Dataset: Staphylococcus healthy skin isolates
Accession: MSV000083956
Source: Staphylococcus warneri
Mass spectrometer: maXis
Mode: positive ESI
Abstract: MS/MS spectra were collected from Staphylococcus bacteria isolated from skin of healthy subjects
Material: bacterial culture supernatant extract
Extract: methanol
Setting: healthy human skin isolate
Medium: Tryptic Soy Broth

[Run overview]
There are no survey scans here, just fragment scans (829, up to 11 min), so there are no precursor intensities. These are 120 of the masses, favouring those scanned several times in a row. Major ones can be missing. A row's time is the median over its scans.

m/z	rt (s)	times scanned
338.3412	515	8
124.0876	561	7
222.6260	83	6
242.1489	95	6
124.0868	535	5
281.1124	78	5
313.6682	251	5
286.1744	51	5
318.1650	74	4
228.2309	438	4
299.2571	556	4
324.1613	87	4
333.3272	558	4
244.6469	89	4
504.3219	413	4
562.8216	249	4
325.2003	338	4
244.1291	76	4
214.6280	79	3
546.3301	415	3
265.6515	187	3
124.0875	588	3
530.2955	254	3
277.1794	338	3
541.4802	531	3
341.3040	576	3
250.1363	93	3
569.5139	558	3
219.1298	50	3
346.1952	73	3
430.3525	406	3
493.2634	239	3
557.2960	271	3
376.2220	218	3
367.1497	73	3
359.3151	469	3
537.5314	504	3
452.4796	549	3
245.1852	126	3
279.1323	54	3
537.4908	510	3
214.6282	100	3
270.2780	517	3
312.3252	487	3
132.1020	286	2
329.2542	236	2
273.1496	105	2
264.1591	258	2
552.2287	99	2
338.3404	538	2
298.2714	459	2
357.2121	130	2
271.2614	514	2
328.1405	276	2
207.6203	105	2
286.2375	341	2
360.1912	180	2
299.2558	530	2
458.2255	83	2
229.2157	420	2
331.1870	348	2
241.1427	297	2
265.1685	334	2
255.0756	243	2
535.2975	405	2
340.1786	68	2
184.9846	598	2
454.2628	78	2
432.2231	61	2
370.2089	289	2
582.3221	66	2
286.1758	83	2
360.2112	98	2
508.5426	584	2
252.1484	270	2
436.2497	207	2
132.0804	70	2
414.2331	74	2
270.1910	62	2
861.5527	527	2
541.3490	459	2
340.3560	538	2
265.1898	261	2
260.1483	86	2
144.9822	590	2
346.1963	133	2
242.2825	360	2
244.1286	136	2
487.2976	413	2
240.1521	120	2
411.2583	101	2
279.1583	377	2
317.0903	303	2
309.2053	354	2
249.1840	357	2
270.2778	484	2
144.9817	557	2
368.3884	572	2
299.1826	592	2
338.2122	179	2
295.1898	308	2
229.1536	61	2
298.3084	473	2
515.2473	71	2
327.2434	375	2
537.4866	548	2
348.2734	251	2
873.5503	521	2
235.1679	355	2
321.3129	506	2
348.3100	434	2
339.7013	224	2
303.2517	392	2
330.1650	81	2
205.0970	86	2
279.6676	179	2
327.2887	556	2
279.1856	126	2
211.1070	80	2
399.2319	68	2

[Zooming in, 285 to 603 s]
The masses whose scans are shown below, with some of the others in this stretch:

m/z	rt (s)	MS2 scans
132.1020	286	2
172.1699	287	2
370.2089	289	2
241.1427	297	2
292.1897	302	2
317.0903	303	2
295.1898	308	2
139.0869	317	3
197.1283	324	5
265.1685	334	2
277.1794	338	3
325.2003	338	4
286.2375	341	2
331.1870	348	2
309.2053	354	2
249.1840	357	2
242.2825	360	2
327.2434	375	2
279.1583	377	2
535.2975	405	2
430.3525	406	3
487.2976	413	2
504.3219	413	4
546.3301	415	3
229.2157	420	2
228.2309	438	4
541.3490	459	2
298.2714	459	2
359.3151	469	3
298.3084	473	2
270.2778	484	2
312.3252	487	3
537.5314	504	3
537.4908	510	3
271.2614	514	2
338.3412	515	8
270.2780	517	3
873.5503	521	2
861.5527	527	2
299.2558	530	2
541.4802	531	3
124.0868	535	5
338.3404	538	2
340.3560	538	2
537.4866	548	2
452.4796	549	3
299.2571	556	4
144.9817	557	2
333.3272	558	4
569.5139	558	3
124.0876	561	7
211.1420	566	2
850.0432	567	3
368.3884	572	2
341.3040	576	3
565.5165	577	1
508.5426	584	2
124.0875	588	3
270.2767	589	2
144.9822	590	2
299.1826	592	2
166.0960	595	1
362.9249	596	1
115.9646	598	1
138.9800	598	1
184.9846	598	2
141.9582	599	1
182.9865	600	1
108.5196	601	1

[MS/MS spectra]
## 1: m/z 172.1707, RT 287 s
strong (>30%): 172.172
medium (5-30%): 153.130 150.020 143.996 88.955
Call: Ion formula probably C10H22NO+. A better scan would help confirm this.

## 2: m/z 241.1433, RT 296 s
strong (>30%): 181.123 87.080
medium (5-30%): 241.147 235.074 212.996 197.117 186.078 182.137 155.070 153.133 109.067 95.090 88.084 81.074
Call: Ion formula probably C13H21O4+. This ion alone may not settle the call.
Peak assignments: 197.117: C11H17O3+ (C2H4O lost); 181.123: C11H17O2+ (C2H4O2 lost); 155.070: C8H11O3+ (C5H10O lost); 87.080: C5H11O+

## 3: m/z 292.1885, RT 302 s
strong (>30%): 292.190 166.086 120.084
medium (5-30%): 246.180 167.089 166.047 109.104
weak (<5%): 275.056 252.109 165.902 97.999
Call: C17H26NO3+; most likely C17H25NO3 as [M+H]+. No structure assigned. Likely class: Carboxylic acids and derivatives. A better scan would help confirm this.
Peak assignments: 292.190: C17H26NO3+ precursor; 166.086: C9H12NO2+
Structure candidates for C17H25NO3 [M+H]+, most likely first: Phe-C8:0, CCCCCCCC(=O)NC(Cc1ccccc1)C(=O)O (0.17); other (0.83)

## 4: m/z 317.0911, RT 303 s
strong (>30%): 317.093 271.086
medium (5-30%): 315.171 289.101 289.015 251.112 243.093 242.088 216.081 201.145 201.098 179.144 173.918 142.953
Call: The ion is C19H13N2O3+. A better scan would help confirm this.

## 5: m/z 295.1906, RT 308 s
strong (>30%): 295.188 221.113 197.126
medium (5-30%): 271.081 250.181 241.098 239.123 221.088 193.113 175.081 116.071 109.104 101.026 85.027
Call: The ion is C17H27O4+. A better scan would help confirm this. Much of the strong signal is not assigned to this ion.

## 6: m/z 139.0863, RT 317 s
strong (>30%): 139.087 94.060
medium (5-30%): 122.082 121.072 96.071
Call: C7H11N2O+; most likely C7H10N2O as [M+H]+. No structure assigned.

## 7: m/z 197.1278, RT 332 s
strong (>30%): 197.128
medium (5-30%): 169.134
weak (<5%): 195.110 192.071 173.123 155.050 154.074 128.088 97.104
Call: Ion formula probably C10H17N2O2+.
Peak assignments: 197.128: C10H17N2O2+ precursor; 169.134: C9H17N2O+ (CO lost)

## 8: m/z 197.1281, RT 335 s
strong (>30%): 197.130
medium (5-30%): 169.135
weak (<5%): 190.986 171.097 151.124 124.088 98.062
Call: Ion formula probably C10H17N2O2+.
Peak assignments: 197.130: C10H17N2O2+ precursor; 169.135: C9H17N2O+ (CO lost); 151.124: C9H15N2+ (CH2O2 lost)

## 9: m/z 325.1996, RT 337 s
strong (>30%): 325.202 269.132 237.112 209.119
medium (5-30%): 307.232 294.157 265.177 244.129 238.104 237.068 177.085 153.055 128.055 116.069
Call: C18H29O5+; most likely C18H28O5 as [M+H]+. No structure assigned. A better scan would help confirm this.
Peak assignments: 325.202: C18H29O5+ precursor; 265.177: C16H25O3+ (C2H4O2 lost); 237.112: C13H17O4+ (C5H12O lost); 209.119: C12H17O3+; 153.055: C8H9O3+

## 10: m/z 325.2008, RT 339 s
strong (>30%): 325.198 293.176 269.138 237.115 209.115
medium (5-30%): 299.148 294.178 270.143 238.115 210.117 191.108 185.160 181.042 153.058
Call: C18H29O5+; most likely C18H28O5 as [M+H]+. No structure assigned. A better scan would help confirm this.
Peak assignments: 325.198: C18H29O5+ precursor; 293.176: C17H25O4+ (CH4O lost); 269.138: C14H21O5+ (C4H8 lost); 209.115: C12H17O3+; 191.108: C12H15O2+

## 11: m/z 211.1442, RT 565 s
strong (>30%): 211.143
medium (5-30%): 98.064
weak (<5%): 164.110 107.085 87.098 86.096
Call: C11H19N2O2+; most likely C11H18N2O2 as [M+H]+. No structure assigned.

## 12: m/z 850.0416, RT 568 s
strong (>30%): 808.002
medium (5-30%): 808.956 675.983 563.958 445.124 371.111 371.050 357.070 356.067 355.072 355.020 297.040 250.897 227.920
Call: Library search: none. No formula scored well. Neutral losses: C3H6 to 808.002.

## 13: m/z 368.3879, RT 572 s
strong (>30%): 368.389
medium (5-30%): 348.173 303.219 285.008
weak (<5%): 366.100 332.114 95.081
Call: Ion formula probably C24H50NO+. A better scan would help confirm this.

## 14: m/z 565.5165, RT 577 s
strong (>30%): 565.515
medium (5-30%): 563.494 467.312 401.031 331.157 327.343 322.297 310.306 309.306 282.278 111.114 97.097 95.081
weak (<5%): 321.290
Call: The ion is C36H69O4+. This ion alone may not settle the call.

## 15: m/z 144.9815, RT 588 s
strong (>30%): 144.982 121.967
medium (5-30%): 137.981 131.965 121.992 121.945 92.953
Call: Likely inorganic or metal-containing ion.

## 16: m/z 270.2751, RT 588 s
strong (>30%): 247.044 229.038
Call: Ion formula probably C17H36NO+. A better scan would help confirm this.

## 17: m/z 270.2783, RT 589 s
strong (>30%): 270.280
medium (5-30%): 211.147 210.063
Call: Ion formula probably C17H36NO+. A better scan would help confirm this.

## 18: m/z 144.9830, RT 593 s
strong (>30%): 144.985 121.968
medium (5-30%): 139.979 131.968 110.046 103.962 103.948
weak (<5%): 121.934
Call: Likely inorganic or metal-containing ion.

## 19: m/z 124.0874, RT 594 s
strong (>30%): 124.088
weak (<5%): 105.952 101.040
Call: Ion formula probably C6H10N3+. A better scan would help confirm this.

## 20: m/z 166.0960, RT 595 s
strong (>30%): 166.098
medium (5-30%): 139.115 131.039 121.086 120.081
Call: Ion formula probably C8H12N3O+. A better scan would help confirm this.

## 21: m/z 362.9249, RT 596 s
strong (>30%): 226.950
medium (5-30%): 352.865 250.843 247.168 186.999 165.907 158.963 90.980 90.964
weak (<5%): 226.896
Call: Likely salt cluster ion.

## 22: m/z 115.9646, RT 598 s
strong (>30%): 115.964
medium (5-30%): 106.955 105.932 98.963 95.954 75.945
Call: Likely inorganic or metal-containing ion. A better scan would help confirm this.

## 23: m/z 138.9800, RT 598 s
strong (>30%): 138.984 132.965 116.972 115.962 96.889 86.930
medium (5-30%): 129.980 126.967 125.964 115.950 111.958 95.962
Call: Likely inorganic or metal-containing ion. A better scan would help confirm this.

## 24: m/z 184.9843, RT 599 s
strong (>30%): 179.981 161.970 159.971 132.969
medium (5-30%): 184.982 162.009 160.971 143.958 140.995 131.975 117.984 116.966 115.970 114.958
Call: Likely inorganic or metal-containing ion. A better scan would help confirm this.

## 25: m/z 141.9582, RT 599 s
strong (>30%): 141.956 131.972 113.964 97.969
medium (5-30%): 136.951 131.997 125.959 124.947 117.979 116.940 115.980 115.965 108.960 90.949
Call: Likely inorganic or metal-containing ion. A better scan would help confirm this.

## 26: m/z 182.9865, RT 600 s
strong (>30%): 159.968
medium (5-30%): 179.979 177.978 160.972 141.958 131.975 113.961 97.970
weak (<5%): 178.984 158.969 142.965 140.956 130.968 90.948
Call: Likely inorganic or metal-containing ion.

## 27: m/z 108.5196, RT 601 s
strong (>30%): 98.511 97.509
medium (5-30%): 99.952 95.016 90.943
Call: Likely inorganic or metal-containing ion. A better scan would help confirm this.

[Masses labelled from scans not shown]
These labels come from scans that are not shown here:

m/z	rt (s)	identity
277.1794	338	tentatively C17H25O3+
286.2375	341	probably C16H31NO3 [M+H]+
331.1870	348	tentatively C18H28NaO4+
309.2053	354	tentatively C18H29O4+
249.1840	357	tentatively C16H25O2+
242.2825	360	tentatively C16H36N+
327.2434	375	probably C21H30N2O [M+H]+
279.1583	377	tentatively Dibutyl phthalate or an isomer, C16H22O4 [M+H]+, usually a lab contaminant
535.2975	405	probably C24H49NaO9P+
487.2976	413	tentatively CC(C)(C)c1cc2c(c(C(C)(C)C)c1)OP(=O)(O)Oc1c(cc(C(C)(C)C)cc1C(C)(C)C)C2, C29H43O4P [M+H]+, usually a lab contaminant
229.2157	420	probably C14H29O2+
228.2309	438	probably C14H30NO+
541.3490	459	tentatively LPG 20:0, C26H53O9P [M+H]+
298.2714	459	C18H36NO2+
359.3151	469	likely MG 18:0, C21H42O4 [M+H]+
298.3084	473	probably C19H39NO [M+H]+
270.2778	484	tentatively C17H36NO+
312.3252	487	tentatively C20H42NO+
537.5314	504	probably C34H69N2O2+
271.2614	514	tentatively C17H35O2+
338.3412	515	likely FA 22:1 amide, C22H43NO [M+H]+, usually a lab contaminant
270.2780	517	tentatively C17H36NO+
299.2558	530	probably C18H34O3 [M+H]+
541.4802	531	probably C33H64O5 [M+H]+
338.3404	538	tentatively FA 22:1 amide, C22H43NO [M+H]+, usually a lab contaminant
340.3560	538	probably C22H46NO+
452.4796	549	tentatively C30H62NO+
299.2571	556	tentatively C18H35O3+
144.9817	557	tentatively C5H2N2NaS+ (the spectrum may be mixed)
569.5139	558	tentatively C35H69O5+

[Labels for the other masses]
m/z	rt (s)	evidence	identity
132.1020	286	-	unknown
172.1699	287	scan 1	tentatively C10H22NO+
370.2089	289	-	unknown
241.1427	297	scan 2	tentatively C13H21O4+
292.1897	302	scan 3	probably C17H25NO3 [M+H]+
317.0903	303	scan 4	probably C19H13N2O3+
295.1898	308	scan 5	probably C17H27O4+ (the spectrum may be mixed)
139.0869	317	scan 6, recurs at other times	probably C7H10N2O [M+H]+ (perhaps background, or a peak's tail)
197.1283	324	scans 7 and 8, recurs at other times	tentatively C10H17N2O2+ (perhaps background, or a peak's tail)
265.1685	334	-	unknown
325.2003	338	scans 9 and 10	probably C18H28O5 [M+H]+
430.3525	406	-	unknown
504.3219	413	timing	probably [M+NH4]+ of the molecule that gives 487.2976 (C29H43O4P), usually a lab contaminant
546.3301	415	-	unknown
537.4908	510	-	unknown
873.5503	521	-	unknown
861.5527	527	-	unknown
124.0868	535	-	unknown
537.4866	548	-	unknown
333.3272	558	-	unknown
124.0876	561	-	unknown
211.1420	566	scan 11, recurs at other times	probably C11H18N2O2 [M+H]+ (perhaps background, or a peak's tail)
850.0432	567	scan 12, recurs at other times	unknown (perhaps background, or a peak's tail)
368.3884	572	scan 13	tentatively C24H50NO+
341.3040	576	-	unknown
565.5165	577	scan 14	probably C36H69O4+
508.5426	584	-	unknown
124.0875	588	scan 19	tentatively C6H10N3+
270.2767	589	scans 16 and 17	tentatively C17H36NO+
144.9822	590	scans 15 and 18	probably an inorganic or metal-containing ion
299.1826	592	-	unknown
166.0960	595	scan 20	tentatively C8H12N3O+
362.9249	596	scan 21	probably a salt cluster ion
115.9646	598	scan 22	probably an inorganic or metal-containing ion
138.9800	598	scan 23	probably an inorganic or metal-containing ion
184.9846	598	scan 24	probably an inorganic or metal-containing ion
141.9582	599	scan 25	probably an inorganic or metal-containing ion
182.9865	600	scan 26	probably an inorganic or metal-containing ion
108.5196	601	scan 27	probably an inorganic or metal-containing ion

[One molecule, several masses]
- At 413 s, 2 masses probably come from one molecule, tentatively CC(C)(C)c1cc2c(c(C(C)(C)C)c1)OP(=O)(O)Oc1c(cc(C(C)(C)C)cc1C(C)(C)C)C2 (C29H43O4P), usually a lab contaminant: 487.2976 [M+H]+ and 504.3219 [M+NH4]+.